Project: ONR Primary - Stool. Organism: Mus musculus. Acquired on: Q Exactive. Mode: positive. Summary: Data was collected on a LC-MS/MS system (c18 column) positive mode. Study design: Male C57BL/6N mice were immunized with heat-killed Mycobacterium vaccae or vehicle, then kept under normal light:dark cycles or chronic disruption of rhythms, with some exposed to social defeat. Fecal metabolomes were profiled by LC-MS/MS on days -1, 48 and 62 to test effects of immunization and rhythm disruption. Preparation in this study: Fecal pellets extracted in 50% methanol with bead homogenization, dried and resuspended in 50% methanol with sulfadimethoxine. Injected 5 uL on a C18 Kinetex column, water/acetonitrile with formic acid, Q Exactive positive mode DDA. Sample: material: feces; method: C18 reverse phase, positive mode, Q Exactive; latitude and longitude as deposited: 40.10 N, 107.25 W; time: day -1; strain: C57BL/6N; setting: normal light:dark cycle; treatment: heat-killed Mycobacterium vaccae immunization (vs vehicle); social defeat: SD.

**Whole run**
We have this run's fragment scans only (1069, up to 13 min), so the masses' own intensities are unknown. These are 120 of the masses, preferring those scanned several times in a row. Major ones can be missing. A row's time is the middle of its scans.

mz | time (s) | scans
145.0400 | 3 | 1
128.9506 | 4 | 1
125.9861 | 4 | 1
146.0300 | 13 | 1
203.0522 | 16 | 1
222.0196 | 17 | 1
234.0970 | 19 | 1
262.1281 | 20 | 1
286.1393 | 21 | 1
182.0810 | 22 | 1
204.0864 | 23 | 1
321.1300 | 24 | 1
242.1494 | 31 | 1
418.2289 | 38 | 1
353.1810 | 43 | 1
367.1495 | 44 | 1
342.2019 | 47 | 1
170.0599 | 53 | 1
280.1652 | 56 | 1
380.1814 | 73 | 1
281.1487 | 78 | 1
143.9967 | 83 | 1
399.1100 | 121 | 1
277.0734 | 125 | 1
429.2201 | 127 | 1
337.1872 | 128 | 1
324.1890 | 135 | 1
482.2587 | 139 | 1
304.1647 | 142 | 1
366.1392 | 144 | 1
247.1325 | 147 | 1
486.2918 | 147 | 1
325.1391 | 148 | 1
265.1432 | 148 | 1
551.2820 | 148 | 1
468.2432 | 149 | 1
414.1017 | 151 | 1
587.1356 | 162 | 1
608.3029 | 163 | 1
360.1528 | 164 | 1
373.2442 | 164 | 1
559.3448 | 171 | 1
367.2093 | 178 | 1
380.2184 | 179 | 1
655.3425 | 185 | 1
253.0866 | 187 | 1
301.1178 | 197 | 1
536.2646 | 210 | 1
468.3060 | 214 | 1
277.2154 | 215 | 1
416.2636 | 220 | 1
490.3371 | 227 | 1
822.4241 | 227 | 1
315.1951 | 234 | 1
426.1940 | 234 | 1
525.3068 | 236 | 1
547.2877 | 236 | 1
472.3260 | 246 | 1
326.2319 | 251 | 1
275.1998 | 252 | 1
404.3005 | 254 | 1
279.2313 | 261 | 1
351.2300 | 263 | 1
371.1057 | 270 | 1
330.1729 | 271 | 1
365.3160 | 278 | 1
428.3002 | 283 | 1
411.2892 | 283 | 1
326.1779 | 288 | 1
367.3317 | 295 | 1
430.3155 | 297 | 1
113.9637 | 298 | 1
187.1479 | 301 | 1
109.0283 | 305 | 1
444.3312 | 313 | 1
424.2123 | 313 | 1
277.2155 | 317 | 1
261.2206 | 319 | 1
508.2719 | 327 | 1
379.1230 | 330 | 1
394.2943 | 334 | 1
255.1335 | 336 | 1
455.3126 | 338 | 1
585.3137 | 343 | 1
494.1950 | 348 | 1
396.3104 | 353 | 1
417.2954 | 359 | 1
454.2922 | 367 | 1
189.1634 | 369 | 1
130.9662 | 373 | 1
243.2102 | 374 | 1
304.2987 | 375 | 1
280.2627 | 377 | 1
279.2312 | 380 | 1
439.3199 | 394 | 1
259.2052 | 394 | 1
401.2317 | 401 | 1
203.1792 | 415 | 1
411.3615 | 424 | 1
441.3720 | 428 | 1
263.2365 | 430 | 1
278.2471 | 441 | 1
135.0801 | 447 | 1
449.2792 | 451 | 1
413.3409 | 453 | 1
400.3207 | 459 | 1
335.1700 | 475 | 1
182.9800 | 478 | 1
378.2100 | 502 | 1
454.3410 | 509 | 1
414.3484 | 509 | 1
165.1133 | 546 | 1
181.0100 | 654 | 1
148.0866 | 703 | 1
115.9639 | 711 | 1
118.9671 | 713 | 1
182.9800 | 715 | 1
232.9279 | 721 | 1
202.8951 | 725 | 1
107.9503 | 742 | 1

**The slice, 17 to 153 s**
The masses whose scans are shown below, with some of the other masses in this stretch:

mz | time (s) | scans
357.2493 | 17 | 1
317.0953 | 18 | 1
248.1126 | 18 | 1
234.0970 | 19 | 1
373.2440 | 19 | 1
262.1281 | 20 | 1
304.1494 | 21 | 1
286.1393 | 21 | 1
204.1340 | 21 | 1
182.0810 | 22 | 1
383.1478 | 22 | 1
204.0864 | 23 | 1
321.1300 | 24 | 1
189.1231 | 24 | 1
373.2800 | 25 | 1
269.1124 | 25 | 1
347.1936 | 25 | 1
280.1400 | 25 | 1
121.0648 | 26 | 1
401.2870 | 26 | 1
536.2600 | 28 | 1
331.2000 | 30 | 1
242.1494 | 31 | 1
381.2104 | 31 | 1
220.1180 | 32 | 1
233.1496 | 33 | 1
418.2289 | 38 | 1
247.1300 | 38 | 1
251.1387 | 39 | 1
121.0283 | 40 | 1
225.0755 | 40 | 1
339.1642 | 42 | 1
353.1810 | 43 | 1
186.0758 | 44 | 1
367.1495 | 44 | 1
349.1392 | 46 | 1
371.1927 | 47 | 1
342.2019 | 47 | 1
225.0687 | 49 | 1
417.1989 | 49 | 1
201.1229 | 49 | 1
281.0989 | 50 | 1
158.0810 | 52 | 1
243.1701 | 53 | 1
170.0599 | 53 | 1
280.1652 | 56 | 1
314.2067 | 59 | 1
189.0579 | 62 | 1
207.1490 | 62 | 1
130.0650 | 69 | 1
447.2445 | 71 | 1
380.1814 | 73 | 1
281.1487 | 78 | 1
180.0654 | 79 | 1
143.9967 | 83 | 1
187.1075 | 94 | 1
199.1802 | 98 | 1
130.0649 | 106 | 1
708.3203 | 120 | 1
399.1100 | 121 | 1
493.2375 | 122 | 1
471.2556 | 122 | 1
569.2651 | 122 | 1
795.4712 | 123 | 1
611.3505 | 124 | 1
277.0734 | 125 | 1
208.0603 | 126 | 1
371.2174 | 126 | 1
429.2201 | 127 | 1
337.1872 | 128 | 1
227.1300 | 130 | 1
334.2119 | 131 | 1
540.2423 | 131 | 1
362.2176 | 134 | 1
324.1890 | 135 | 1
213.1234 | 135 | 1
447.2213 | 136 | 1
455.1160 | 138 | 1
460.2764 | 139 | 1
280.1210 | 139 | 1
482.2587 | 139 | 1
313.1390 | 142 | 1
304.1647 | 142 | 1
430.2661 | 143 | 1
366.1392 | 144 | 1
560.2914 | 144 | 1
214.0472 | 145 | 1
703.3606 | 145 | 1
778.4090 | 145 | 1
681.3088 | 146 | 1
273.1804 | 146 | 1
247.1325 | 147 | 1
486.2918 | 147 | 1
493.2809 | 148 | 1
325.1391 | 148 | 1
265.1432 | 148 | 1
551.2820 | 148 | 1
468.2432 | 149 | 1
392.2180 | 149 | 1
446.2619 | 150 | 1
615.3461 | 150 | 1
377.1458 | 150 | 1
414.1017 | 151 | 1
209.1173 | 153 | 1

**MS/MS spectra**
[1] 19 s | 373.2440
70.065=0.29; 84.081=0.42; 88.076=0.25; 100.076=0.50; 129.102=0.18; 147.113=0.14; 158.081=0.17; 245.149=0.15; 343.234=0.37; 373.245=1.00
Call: Best ion formula, uncertain: C17H33N4O5+.
Peak assignments:
- 70.065 C4H8N+
- 84.081 C5H10N+
- 88.076 C4H10NO+
- 100.076 C5H10NO+
- 129.102 C6H13N2O+
- 147.113 C6H15N2O2+
- 158.081 C7H12NO3+
- 245.149 C11H21N2O4+
- 343.234 C16H31N4O4+ (loss of CH2O)
- 373.245 precursor

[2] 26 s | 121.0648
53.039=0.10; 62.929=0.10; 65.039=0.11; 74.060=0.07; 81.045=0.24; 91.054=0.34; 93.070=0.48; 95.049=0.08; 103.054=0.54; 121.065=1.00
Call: Ion formula C8H9O+; adduct and structure open. Likely class: Benzene and substituted derivatives. A better scan would help confirm this.
Peak assignments:
- 53.039 C4H5+ (loss of C4H4O)
- 65.039 C5H5+ (loss of C3H4O)
- 91.054 C7H7+ (loss of CH2O)
- 93.070 C7H9+ (loss of CO)
- 95.049 C6H7O+ (loss of C2H2)
- 103.054 C8H7+ (loss of H2O)
- 121.065 precursor

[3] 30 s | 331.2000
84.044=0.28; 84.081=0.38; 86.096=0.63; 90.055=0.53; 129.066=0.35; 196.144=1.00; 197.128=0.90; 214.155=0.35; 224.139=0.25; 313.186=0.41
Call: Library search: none. No confident formula. Low-mass fragments fit 129.066 C5H9N2O2+, 90.055 C3H8NO2+, 86.096 C5H12N+, 84.081 C5H10N+, 84.044 C4H6NO+.

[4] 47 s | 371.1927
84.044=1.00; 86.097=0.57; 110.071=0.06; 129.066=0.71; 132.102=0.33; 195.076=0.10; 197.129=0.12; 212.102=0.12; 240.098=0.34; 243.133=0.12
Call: C16H27N4O6+; most likely C16H26N4O6 as [M+H]+. No structure assigned.
Peak assignments:
- 84.044 C4H6NO+
- 86.097 C5H12N+
- 110.071 C5H8N3+
- 129.066 C5H9N2O2+
- 132.102 C6H14NO2+
- 195.076 C9H11N2O3+
- 197.129 C10H17N2O2+
- 212.102 C9H14N3O3+
- 240.098 C10H14N3O4+
- 243.133 C11H19N2O4+
Ranked candidates for C16H26N4O6 [M+H]+:
- 9% CC(C)CC(NC(=O)C(CCC(N)=O)NC(=O)C1CCC(=O)N1)C(=O)O (in silico)
- 3% CCC(C)C(NC(=O)C(CCC(N)=O)NC(=O)C1CCC(=O)N1)C(=O)O (in silico)
- 88% something else

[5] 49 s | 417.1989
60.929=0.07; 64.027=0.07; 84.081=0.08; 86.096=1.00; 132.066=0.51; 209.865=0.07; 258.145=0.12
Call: C17H29N4O8+; most likely C17H28N4O8 as [M+H]+. No structure assigned. Likely class: Carboxylic acids and derivatives.
Peak assignments:
- 84.081 C5H10N+
- 86.096 C5H12N+
- 132.066 C5H10NO3+
- 258.145 C11H20N3O4+
Ranked candidates for C17H28N4O8 [M+H]+:
- 15% CCC(C)C(NC(=O)C(CC(=O)O)NC(=O)CN)C(=O)N1CC(O)CC1C(=O)O (in silico)
- 4% CC(C)CC(NC(=O)C(CC(=O)O)NC(=O)CN)C(=O)N1CC(O)CC1C(=O)O (in silico)
- 81% something else

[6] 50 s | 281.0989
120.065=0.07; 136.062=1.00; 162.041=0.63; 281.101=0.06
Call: C10H13N6O4+; most likely C10H12N6O4 as [M+H]+. No structure assigned.
Peak assignments:
- 120.065 C4H10NO3+
- 136.062 C5H6N5+
- 162.041 C6H4N5O+
- 281.101 precursor
Ranked candidates for C10H12N6O4 [M+H]+:
- 58% 3-hydroxy-2-(7H-purin-6-ylcarbamoylamino)butanoic acid, CC(O)C(NC(=O)Nc1ncnc2nc[nH]c12)C(=O)O
- 42% something else

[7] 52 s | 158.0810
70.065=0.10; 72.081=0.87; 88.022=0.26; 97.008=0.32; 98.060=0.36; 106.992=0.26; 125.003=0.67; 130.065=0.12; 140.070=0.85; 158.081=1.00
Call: Ion formula C7H12NO3+; adduct and structure open. A better scan would help confirm this.
Peak assignments:
- 70.065 C4H8N+ (loss of C3H4O3)
- 72.081 C4H10N+ (loss of C3H2O3)
- 98.060 C5H8NO+ (loss of C2H4O2)
- 140.070 C7H10NO2+ (loss of H2O)
- 158.081 precursor

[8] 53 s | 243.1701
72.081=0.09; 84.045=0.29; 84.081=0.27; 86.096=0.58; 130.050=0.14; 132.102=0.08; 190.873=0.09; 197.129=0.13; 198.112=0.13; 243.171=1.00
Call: C12H23N2O3+; most likely C12H22N2O3 as [M+H]+. No structure assigned. Likely class: Carboxylic acids and derivatives.
Peak assignments:
- 72.081 C4H10N+
- 84.045 C4H6NO+
- 84.081 C5H10N+
- 86.096 C5H12N+
- 130.050 C5H8NO3+
- 132.102 C6H14NO2+
- 197.129 C10H17N2O2+ (loss of C2H6O)
- 198.112 C10H16NO3+ (loss of C2H7N)
- 243.171 precursor

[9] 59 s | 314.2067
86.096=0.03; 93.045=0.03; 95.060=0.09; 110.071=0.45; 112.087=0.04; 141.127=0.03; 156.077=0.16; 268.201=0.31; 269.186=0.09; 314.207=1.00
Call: Ion formula C15H28N3O4+; adduct and structure open.
Peak assignments:
- 86.096 C5H12N+
- 93.045 C5H5N2+
- 95.060 C5H7N2+
- 110.071 C5H8N3+
- 112.087 C5H10N3+
- 141.127 C9H17O+
- 156.077 C6H10N3O2+
- 268.201 C14H26N3O2+ (loss of CH2O2)
- 269.186 C14H25N2O3+ (loss of CH3NO)
- 314.207 precursor

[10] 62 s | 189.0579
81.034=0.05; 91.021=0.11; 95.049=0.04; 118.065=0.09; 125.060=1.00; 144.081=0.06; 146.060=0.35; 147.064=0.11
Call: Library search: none. No confident formula. Low-mass fragments fit 125.060 C7H9O2+.

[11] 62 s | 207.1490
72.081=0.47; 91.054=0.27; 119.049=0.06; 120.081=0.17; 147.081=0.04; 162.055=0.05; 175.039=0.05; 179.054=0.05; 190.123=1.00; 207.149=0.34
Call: C12H19N2O+; most likely C12H18N2O as [M+H]+. No structure assigned. Likely class: Benzene and substituted derivatives.
Peak assignments:
- 72.081 C4H10N+
- 91.054 C7H7+
- 119.049 C8H7O+ (loss of C4H12N2)
- 120.081 C8H10N+ (loss of C4H9NO)
- 147.081 C10H11O+ (loss of C2H8N2)
- 190.123 C12H16NO+ (loss of NH3)
- 207.149 precursor
Ranked candidates for C12H18N2O [M+H]+:
- 22% N-(4-aminobutyl)-2-phenylacetamide, NCCCCNC(=O)Cc1ccccc1 (in silico)
- 78% something else

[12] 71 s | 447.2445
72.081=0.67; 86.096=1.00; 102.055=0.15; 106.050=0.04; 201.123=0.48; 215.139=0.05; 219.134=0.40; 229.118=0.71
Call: C19H35N4O8+; most likely C19H34N4O8 as [M+H]+. No structure assigned. Likely class: Polypeptides.
Peak assignments:
- 72.081 C4H10N+
- 86.096 C5H12N+
- 102.055 C4H8NO2+
- 106.050 C3H8NO3+
- 201.123 C9H17N2O3+
- 215.139 C10H19N2O3+
- 219.134 C9H19N2O4+
- 229.118 C10H17N2O4+
Ranked candidates for C19H34N4O8 [M+H]+:
- 16% CCC(C)C(NC(=O)C(CCC(=O)O)NC(=O)C(N)C(C)C)C(=O)NC(CO)C(=O)O (in silico)
- 84% something else

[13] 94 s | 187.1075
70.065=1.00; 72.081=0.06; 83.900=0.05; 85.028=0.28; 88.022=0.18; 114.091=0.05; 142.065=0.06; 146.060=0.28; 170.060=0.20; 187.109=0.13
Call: C8H15N2O3+; most likely C8H14N2O3 as [M+H]+. No structure assigned. Likely class: Carboxylic acids and derivatives.
Peak assignments:
- 70.065 C4H8N+
- 72.081 C4H10N+
- 85.028 C4H5O2+
- 114.091 C6H12NO+ (loss of C2H3NO2)
- 187.109 precursor
Ranked candidates for C8H14N2O3 [M+H]+:
- 41% H-pro-ala-oh, CC(NC(=O)C1CCCN1)C(=O)O
- 59% something else

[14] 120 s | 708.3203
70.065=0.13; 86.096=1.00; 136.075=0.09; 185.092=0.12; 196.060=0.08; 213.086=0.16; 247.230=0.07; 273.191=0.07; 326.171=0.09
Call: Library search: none. No confident formula. Low-mass fragments fit 86.096 C5H12N+, 70.065 C4H8N+.

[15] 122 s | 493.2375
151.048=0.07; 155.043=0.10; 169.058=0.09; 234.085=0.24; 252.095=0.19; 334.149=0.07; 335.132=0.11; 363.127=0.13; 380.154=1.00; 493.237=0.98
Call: C20H34N6NaO7+; most likely C20H34N6O7 as [M+Na]+. No structure assigned.
Peak assignments:
- 151.048 C5H8N2NaO2+
- 155.043 C4H8N2NaO3+
- 169.058 C5H10N2NaO3+
- 234.085 C9H13N3NaO3+
- 252.095 C9H15N3NaO4+
- 334.149 C13H21N5NaO4+
- 363.127 C14H20N4NaO6+
- 380.154 C14H23N5NaO6+
- 493.237 precursor
Ranked candidates for C20H34N6O7 [M+Na]+:
- 10% CCC(C)C(NC(=O)C(CCC(N)=O)NC(=O)C1CCCN1C(=O)C(N)CC(N)=O)C(=O)O (in silico)
- 90% something else

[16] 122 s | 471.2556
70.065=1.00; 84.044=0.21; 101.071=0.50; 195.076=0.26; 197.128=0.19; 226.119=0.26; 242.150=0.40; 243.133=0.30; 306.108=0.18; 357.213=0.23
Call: Comes out with scan 15, and together they fit one molecule, C20H34N6O7, as [M+Na]+ there and [M+H]+ here. So this ion is probably C20H35N6O7+.
Peak assignments:
- 70.065 C4H8N+
- 84.044 C4H6NO+
- 101.071 C4H9N2O+
- 195.076 C9H11N2O3+
- 197.128 C10H17N2O2+
- 226.119 C10H16N3O3+
- 242.150 C11H20N3O3+
- 243.133 C11H19N2O4+
- 357.213 C16H29N4O5+
Ranked candidates for C20H34N6O7 [M+H]+:
- 9% CC(C)CC(NC(=O)C(CCC(N)=O)NC(=O)C1CCCN1C(=O)C(N)CC(N)=O)C(=O)O (in silico)
- 4% CCC(C)C(NC(=O)C(CCC(N)=O)NC(=O)C1CCCN1C(=O)C(N)CC(N)=O)C(=O)O (in silico)
- 87% something else

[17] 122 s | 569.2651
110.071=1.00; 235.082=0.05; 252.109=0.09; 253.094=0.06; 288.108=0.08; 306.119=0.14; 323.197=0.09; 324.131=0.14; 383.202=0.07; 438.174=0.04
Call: C23H37N8O9+; most likely C23H36N8O9 as [M+H]+. No structure assigned. Likely class: Polypeptides.
Peak assignments:
- 110.071 C5H8N3+
- 252.109 C10H14N5O3+
- 324.131 C13H18N5O5+
- 438.174 C17H24N7O7+
Ranked candidates for C23H36N8O9 [M+H]+:
- 9% CC(C)CC(NC(=O)C(CC(N)=O)NC(=O)C(Cc1cnc[nH]1)NC(=O)C(CCC(=O)O)NC(=O)CN)C(=O)O (in silico)
- 3% CCC(C)C(NC(=O)C(CC(N)=O)NC(=O)C(Cc1cnc[nH]1)NC(=O)C(CCC(=O)O)NC(=O)CN)C(=O)O (in silico)
- 88% something else

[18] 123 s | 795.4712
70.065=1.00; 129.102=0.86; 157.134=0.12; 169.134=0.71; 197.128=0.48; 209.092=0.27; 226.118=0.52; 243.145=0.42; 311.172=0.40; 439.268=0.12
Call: C36H63N10O10+; most likely C36H62N10O10 as [M+H]+. No structure assigned. Likely class: Polypeptides.
Peak assignments:
- 70.065 C4H8N+
- 129.102 C6H13N2O+
- 157.134 C8H17N2O+
- 169.134 C9H17N2O+
- 197.128 C10H17N2O2+
- 209.092 C10H13N2O3+
- 226.118 C10H16N3O3+
- 243.145 C10H19N4O3+

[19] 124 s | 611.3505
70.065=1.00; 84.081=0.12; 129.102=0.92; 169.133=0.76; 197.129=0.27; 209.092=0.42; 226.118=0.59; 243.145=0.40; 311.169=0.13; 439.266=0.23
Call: Best ion formula, uncertain: C27H47N8O8+.
Peak assignments:
- 70.065 C4H8N+
- 84.081 C5H10N+
- 129.102 C6H13N2O+
- 169.133 C9H17N2O+
- 197.129 C10H17N2O2+
- 209.092 C10H13N2O3+
- 226.118 C10H16N3O3+
- 243.145 C10H19N4O3+
- 311.169 C13H27O8+
- 439.266 C20H35N6O5+
Ranked candidates for C27H46N8O8 [M+H]+:
- 8% CC(C)C(NC(=O)C1CCCN1)C(=O)NC(CC(N)=O)C(=O)NC(CCCCN)C(=O)N1CCCC1C(=O)NCC(=O)O
- 3% CC(C)C(NC(=O)C1CCCN1C(=O)C(CC(N)=O)NC(=O)C(CCCCN)NC(=O)C1CCCN1)C(=O)NCC(=O)O (in silico)
- 89% something else

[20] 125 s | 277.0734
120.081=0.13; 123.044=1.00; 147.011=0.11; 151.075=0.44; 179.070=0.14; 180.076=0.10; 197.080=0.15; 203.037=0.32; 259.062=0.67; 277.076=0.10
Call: Reads as metal adduct ion.

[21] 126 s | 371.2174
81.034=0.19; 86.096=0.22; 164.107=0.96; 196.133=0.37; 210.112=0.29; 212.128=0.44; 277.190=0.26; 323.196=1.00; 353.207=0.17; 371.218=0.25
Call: Best ion formula, uncertain: C18H31N2O6+.
Peak assignments:
- 81.034 C5H5O+
- 86.096 C5H12N+
- 164.107 C10H14NO+
- 196.133 C11H18NO2+
- 210.112 C11H16NO3+
- 212.128 C11H18NO3+
- 277.190 C16H25N2O2+ (loss of C2H6O4)
- 323.196 C17H27N2O4+ (loss of CH4O2)
- 353.207 C18H29N2O5+ (loss of H2O)
- 371.218 precursor

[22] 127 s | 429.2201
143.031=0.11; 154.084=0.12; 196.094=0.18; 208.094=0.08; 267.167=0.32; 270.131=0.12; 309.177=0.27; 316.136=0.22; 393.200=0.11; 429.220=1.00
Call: C18H34N2NaO8+; most likely C18H34N2O8 as [M+Na]+. No structure assigned.
Peak assignments:
- 143.031 C4H8NaO4+
- 154.084 C6H13NNaO2+
- 196.094 C8H15NNaO3+
- 208.094 C9H15NNaO3+
- 267.167 C12H24N2NaO3+
- 270.131 C11H21NNaO5+
- 316.136 C12H23NNaO7+
- 429.220 precursor

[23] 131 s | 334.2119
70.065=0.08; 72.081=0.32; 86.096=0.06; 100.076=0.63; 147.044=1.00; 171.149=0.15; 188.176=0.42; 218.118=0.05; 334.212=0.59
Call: C18H28N3O3+; most likely C18H27N3O3 as [M+H]+. No structure assigned. Likely class: Cinnamic acids and derivatives.
Peak assignments:
- 70.065 C4H8N+
- 72.081 C4H10N+
- 86.096 C5H12N+
- 100.076 C5H10NO+
- 147.044 C9H7O2+
- 171.149 C9H19N2O+
- 188.176 C9H22N3O+
- 218.118 C13H16NO2+
- 334.212 precursor
Ranked candidates for C18H27N3O3 [M+H]+:
- 19% CC(=O)NCCCNCCCCNC(=O)C=Cc1ccc(O)cc1 (in silico)
- 81% something else

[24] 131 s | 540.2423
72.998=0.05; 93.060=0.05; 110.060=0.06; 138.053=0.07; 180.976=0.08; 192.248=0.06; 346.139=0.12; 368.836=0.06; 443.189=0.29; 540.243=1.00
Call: C25H35N5NaO7+; most likely C25H35N5O7 as [M+Na]+. No structure assigned. Likely class: Carboxylic acids and derivatives. A better scan would help confirm this.
Peak assignments:
- 110.060 C6H8NO+
- 138.053 C5H9NNaO2+
- 346.139 C17H20N3O5+
- 443.189 C20H28N4NaO6+ (loss of C5H7NO)
- 540.243 precursor
Ranked candidates for C25H35N5O7 [M+Na]+:
- 19% O=C1CCC(C(=O)N2CCCC2C(=O)N2CCCC2C(=O)N2CCCC2C(=O)N2CCCC2C(=O)O)N1 (in silico)
- 81% something else

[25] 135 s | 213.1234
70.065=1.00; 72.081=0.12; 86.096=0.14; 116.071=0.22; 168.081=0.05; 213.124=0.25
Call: Tentatively Pro-Pro, O=C(O)C1CCCN1C(=O)C1CCCN1 or a related isomer (C10H16N2O3, [M+H]+). Likely class: Carboxylic acids and derivatives.
Peak assignments:
- 70.065 C4H8N+
- 72.081 C4H10N+
- 86.096 C5H12N+
- 116.071 C5H10NO2+ (loss of C5H7NO)
- 213.124 precursor

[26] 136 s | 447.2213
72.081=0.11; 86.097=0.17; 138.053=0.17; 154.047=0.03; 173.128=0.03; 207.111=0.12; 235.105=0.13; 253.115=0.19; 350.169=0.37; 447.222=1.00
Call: Comes out with scan 25, and the two masses fit one molecule, C10H16N2O3, as [M+H]+ there and [2M+Na]+ here. So this ion is probably C20H32N4NaO6+.
Peak assignments:
- 72.081 C4H10N+
- 86.097 C5H12N+
- 138.053 C5H9NNaO2+
- 154.047 C5H9NNaO3+
- 173.128 C8H17N2O2+
- 207.111 C9H16N2NaO2+
- 235.105 C10H16N2NaO3+
- 253.115 C10H18N2NaO4+
- 350.169 C15H25N3NaO5+ (loss of C5H7NO)
- 447.222 precursor

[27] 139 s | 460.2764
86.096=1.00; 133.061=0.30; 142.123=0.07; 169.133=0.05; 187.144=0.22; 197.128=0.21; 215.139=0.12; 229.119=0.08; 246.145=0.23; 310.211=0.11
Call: C20H38N5O7+; most likely C20H37N5O7 as [M+H]+. No structure assigned.
Peak assignments:
- 86.096 C5H12N+
- 133.061 C4H9N2O3+
- 142.123 C8H16NO+
- 169.133 C9H17N2O+
- 187.144 C9H19N2O2+
- 197.128 C10H17N2O2+
- 215.139 C10H19N2O3+
- 229.119 C10H17N2O4+
- 246.145 C10H20N3O4+
- 310.211 C16H28N3O3+

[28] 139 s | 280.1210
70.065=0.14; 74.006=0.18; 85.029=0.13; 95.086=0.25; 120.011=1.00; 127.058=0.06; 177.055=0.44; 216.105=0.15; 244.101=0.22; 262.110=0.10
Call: C11H22NO5S+; most likely C11H21NO5S as [M+H]+. No structure assigned. Likely class: Carboxylic acids and derivatives.
Peak assignments:
- 70.065 C4H8N+
- 74.006 C2H4NS+
- 85.029 C4H5O2+
- 95.086 C7H11+
- 120.011 C3H6NO2S+
- 127.058 C7H11S+
- 216.105 C10H18NO2S+ (loss of CH2O2 + H2O)
- 244.101 C11H18NO3S+ (loss of 2 H2O)
- 262.110 C11H20NO4S+ (loss of H2O)
Ranked candidates for C11H21NO5S [M+H]+:
- 12% CCCCCC(O)C(SCC(N)C(=O)O)C(=O)O (in silico)
- 88% something else

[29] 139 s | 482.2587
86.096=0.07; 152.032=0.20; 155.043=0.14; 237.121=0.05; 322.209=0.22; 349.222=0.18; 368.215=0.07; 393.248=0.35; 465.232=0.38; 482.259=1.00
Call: Comes out with scan 27, and the two masses fit one molecule, C20H37N5O7, as [M+H]+ there and [M+Na]+ here. The ion is then C20H37N5NaO7+.
Peak assignments:
- 86.096 C5H12N+
- 152.032 C5H7NNaO3+
- 155.043 C4H8N2NaO3+
- 237.121 C10H18N2NaO3+
- 465.232 C20H34N4NaO7+ (loss of NH3)
- 482.259 precursor

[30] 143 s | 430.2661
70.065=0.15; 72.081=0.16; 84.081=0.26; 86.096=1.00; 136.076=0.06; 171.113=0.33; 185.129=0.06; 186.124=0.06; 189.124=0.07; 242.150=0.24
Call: Best ion formula, uncertain: C19H36N5O6+.
Peak assignments:
- 70.065 C4H8N+
- 72.081 C4H10N+
- 84.081 C5H10N+
- 86.096 C5H12N+
- 136.076 C8H10NO+
- 171.113 C8H15N2O2+
- 185.129 C9H17N2O2+
- 186.124 C8H16N3O2+
- 189.124 C8H17N2O3+
- 242.150 C11H20N3O3+

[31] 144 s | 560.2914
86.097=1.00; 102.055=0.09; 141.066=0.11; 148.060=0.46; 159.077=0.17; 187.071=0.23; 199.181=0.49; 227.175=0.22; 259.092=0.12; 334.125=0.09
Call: C24H42N5O10+; most likely C24H41N5O10 as [M+H]+. No structure assigned. Likely class: Polypeptides.
Peak assignments:
- 86.097 C5H12N+
- 102.055 C4H8NO2+
- 141.066 C6H9N2O2+
- 148.060 C5H10NO4+
- 159.077 C6H11N2O3+
- 187.071 C7H11N2O4+
- 199.181 C11H23N2O+
- 227.175 C12H23N2O2+
- 259.092 C10H15N2O6+
- 334.125 C12H20N3O8+

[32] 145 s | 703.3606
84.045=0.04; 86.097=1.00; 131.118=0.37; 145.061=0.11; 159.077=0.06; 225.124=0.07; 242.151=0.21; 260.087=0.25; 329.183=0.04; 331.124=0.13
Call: C29H51N8O12+; most likely C29H50N8O12 as [M+H]+. No structure assigned.
Peak assignments:
- 84.045 C4H6NO+
- 86.097 C5H12N+
- 131.118 C6H15N2O+
- 145.061 C5H9N2O3+
- 159.077 C6H11N2O3+
- 225.124 C11H17N2O3+
- 242.151 C11H20N3O3+
- 260.087 C9H14N3O6+

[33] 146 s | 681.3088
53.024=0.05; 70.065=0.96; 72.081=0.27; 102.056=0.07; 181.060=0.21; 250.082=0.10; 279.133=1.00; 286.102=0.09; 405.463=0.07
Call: C30H45N6O12+; most likely C30H44N6O12 as [M+H]+. No structure assigned.
Peak assignments:
- 70.065 C4H8N+
- 72.081 C4H10N+
- 102.056 C4H8NO2+
- 181.060 C8H9N2O3+
- 250.082 C11H12N3O4+
- 279.133 C14H19N2O4+
Ranked candidates for C30H44N6O12 [M+H]+:
- 19% CC(C)C(NC(=O)C(CO)NC(=O)C(CO)NC(=O)C(N)CCC(=O)O)C(=O)N1CCCC1C(=O)NC(Cc1ccc(O)cc1)C(=O)O (in silico)
- 81% something else

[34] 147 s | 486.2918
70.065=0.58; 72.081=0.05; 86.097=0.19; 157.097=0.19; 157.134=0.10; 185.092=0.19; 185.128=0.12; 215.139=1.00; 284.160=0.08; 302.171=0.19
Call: C22H40N5O7+; most likely C22H39N5O7 as [M+H]+. No structure assigned.
Peak assignments:
- 70.065 C4H8N+
- 72.081 C4H10N+
- 86.097 C5H12N+
- 157.097 C7H13N2O2+
- 157.134 C8H17N2O+
- 185.092 C8H13N2O3+
- 185.128 C9H17N2O2+
- 215.139 C10H19N2O3+
- 284.160 C13H22N3O4+
- 302.171 C13H24N3O5+
Ranked candidates for C22H39N5O7 [M+H]+:
- 6% CC(C)CC(NC(=O)C(C)N)C(=O)NC(CO)C(=O)N1CCCC1C(=O)NC(C(=O)O)C(C)C (in silico)
- 6% CC(C)CC(N)C(=O)NC(C)C(=O)NC(CO)C(=O)N1CCCC1C(=O)NC(C(=O)O)C(C)C (in silico)
- 88% something else

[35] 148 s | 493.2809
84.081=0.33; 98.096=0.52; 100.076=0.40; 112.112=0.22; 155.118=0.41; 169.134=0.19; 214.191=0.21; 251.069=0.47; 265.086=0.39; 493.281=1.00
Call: C28H37N4O4+; most likely C28H36N4O4 as [M+H]+. No structure assigned.
Peak assignments:
- 84.081 C5H10N+
- 98.096 C6H12N+
- 100.076 C5H10NO+
- 112.112 C7H14N+
- 155.118 C8H15N2O+
- 169.134 C9H17N2O+
- 214.191 C11H24N3O+
- 251.069 C16H11O3+
- 265.086 C17H13O3+
- 493.281 precursor
Ranked candidates for C28H36N4O4 [M+H]+:
- 28% O=C1C2c3cc(ccc3OC2c2ccc(O)cc2)C2CC(O)=NCCCN1CCCCNCCCN2
- 17% O=C1CC2NCCCNCCCCN(CCCN1)C(=O)C=Cc1ccc(O)c(c1)Oc1ccc2cc1
- 5% O=C1CC2NCCCCNCCCN(CCCN1)C(=O)C1c3cc2ccc3OC1c1ccc(O)cc1
- 4% O=C1CC2NCCCNCCCCN(CCCN1)C(=O)C1c3c(cccc32)OC1c1ccc(O)cc1
- 46% something else

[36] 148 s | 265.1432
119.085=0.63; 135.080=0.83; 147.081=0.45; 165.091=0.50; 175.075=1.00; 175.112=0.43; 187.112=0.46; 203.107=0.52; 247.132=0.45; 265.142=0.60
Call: Ion formula C15H21O4+; adduct and structure open.
Peak assignments:
- 119.085 C9H11+
- 135.080 C9H11O+
- 147.081 C10H11O+
- 165.091 C10H13O2+
- 175.075 C11H11O2+ (loss of C4H10O2)
- 175.112 C12H15O+ (loss of C3H6O3)
- 187.112 C13H15O+ (loss of C2H6O3)
- 203.107 C13H15O2+ (loss of C2H6O2)
- 247.132 C15H19O3+ (loss of H2O)
- 265.142 precursor

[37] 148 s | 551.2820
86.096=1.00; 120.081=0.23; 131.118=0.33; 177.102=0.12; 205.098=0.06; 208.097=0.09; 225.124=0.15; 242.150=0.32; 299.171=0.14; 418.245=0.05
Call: C25H39N6O8+; most likely C25H38N6O8 as [M+H]+. No structure assigned. Likely class: Polypeptides.
Peak assignments:
- 86.096 C5H12N+
- 120.081 C8H10N+
- 131.118 C6H15N2O+
- 177.102 C10H13N2O+
- 205.098 C11H13N2O2+
- 208.097 C11H14NO3+
- 225.124 C11H17N2O3+
- 242.150 C11H20N3O3+
- 299.171 C13H23N4O4+
Ranked candidates for C25H38N6O8 [M+H]+:
- 21% CC(C)CC(N)C(=O)NC(CCC(N)=O)C(=O)NCC(=O)NC(Cc1ccccc1)C(=O)NC(CO)C(=O)O (in silico)
- 79% something else

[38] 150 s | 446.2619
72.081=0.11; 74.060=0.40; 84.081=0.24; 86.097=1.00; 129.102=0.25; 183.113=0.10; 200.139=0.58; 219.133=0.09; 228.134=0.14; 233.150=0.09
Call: C19H36N5O7+; most likely C19H35N5O7 as [M+H]+. No structure assigned.
Peak assignments:
- 72.081 C4H10N+
- 74.060 C3H8NO+
- 84.081 C5H10N+
- 86.097 C5H12N+
- 129.102 C6H13N2O+
- 183.113 C9H15N2O2+
- 200.139 C9H18N3O2+
- 219.133 C9H19N2O4+
- 228.134 C10H18N3O3+
- 233.150 C10H21N2O4+

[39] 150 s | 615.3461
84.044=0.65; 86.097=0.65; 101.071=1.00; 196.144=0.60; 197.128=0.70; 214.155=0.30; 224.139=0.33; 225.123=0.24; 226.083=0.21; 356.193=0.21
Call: C26H47N8O9+; most likely C26H46N8O9 as [M+H]+. No structure assigned.
Peak assignments:
- 84.044 C4H6NO+
- 86.097 C5H12N+
- 101.071 C4H9N2O+
- 196.144 C10H18N3O+
- 197.128 C10H17N2O2+
- 214.155 C10H20N3O2+
- 224.139 C11H18N3O2+
- 225.123 C11H17N2O3+

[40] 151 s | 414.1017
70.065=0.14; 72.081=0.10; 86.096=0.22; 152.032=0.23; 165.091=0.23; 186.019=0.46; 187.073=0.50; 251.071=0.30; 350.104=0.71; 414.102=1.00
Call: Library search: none. No confident formula. Low-mass fragments fit 86.096 C5H12N+, 72.081 C4H10N+, 70.065 C4H8N+.

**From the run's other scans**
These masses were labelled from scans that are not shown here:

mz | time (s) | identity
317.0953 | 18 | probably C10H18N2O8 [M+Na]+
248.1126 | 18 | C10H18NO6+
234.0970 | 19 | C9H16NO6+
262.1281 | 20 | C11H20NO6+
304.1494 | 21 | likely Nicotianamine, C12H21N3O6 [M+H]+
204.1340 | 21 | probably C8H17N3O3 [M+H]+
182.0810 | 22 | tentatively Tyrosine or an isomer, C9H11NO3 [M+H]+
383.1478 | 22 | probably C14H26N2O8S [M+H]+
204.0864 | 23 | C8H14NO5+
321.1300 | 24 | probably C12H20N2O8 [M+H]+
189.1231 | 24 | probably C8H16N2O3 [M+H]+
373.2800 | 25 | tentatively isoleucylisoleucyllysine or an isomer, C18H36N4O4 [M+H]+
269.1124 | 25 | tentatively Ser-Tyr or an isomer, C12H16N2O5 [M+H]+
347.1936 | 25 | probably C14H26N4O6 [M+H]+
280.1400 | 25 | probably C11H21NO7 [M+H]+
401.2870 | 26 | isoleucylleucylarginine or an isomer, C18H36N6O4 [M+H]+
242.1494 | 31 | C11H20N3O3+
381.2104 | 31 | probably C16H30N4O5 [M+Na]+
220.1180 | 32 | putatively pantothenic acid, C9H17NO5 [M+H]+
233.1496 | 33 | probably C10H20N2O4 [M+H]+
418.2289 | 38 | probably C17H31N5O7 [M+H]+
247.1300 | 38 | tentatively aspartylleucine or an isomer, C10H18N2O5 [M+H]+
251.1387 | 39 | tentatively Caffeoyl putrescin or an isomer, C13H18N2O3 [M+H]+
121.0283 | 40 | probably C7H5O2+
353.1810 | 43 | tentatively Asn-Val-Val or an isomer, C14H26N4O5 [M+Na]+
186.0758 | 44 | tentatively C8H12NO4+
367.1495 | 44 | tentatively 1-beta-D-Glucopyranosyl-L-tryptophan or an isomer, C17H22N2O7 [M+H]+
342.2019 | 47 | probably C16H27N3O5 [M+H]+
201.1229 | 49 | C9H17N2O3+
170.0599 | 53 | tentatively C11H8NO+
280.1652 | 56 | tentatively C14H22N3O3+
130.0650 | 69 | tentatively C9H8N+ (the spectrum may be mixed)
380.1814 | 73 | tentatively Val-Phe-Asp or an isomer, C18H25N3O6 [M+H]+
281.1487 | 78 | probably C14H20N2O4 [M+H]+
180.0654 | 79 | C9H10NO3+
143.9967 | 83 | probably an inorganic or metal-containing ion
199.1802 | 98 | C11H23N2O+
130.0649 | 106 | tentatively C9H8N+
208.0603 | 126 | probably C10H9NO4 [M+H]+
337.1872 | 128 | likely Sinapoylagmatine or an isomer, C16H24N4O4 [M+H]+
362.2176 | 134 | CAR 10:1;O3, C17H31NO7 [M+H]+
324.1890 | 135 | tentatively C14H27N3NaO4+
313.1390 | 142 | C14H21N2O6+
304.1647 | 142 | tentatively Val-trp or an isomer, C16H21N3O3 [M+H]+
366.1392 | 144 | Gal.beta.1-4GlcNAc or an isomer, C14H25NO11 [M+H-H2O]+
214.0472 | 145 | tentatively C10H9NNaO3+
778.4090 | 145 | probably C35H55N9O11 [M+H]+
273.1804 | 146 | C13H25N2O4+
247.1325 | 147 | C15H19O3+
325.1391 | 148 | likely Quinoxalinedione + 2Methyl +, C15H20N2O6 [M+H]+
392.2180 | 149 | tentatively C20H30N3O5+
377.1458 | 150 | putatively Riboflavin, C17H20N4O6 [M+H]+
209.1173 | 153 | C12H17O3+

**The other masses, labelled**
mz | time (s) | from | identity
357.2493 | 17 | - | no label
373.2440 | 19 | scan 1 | tentatively C17H33N4O5+
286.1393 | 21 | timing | probably [M+H-H2O]+ of the molecule that gives 304.1494 (likely Nicotianamine)
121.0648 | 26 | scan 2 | probably C8H9O+
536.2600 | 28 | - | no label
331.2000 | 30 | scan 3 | no label
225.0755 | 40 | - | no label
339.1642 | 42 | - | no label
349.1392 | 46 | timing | probably [M+H-H2O]+ of the molecule that gives 367.1495 (tentatively 1-beta-D-Glucopyranosyl-L-tryptophan or an isomer)
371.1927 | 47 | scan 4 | probably C16H26N4O6 [M+H]+
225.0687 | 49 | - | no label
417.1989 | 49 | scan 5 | probably C17H28N4O8 [M+H]+
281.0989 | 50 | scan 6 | probably C10H12N6O4 [M+H]+
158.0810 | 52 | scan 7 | probably C7H12NO3+
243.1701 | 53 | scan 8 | probably C12H22N2O3 [M+H]+
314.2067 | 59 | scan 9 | C15H28N3O4+
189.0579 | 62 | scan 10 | no label
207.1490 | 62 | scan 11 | probably C12H18N2O [M+H]+
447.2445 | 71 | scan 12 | probably C19H34N4O8 [M+H]+
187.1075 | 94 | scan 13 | probably C8H14N2O3 [M+H]+
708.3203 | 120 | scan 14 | no label
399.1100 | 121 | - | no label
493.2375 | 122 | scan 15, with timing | probably [M+Na]+ of the molecule that gives 471.2556 (C20H34N6O7)
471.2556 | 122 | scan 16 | probably C20H34N6O7 [M+H]+
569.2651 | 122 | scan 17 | probably C23H36N8O9 [M+H]+
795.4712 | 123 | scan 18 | probably C36H62N10O10 [M+H]+
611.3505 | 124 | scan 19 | tentatively C27H47N8O8+
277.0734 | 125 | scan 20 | probably a metal adduct ion
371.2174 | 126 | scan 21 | tentatively C18H31N2O6+
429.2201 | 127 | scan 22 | probably C18H34N2O8 [M+Na]+
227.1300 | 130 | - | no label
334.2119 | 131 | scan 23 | probably C18H27N3O3 [M+H]+
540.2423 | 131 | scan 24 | probably C25H35N5O7 [M+Na]+
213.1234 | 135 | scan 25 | tentatively Pro-Pro or an isomer, C10H16N2O3 [M+H]+
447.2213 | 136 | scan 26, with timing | probably [2M+Na]+ of the molecule that gives 213.1234 (tentatively Pro-Pro or an isomer)
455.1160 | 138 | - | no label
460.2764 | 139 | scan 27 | probably C20H37N5O7 [M+H]+
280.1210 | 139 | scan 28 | probably C11H21NO5S [M+H]+
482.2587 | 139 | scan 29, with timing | probably [M+Na]+ of the molecule that gives 460.2764 (C20H37N5O7)
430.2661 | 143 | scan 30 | tentatively C19H36N5O6+
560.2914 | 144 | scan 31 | probably C24H41N5O10 [M+H]+
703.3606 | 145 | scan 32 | probably C29H50N8O12 [M+H]+
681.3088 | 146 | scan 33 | probably C30H44N6O12 [M+H]+
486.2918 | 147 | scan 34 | probably C22H39N5O7 [M+H]+
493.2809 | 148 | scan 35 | probably C28H36N4O4 [M+H]+
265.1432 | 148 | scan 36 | C15H21O4+
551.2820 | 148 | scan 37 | probably C25H38N6O8 [M+H]+
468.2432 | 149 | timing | probably [M+Na]+ of the molecule that gives 446.2619 (C19H35N5O7)
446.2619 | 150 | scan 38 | probably C19H35N5O7 [M+H]+
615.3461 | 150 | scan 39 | probably C26H46N8O9 [M+H]+
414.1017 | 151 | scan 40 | no label

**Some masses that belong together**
- At 21 s, 2 masses probably come from one molecule, likely Nicotianamine (C12H21N3O6): 304.1494 [M+H]+ and 286.1393 [M+H-H2O]+.
- At 44 s, 2 masses probably come from one molecule, tentatively 1-beta-D-Glucopyranosyl-L-tryptophan or an isomer (C17H22N2O7): 367.1495 [M+H]+ and 349.1392 [M+H-H2O]+.
- At 122 s, 2 masses probably come from one molecule, C20H34N6O7: 471.2556 [M+H]+ and 493.2375 [M+Na]+.
- At 135 s, 2 masses probably come from one molecule, tentatively Pro-Pro or an isomer (C10H16N2O3): 213.1234 [M+H]+ and 447.2213 [2M+Na]+.
- At 139 s, 2 masses probably come from one molecule, C20H37N5O7: 460.2764 [M+H]+ and 482.2587 [M+Na]+.
- At 150 s, 2 masses probably come from one molecule, C19H35N5O7: 446.2619 [M+H]+ and 468.2432 [M+Na]+.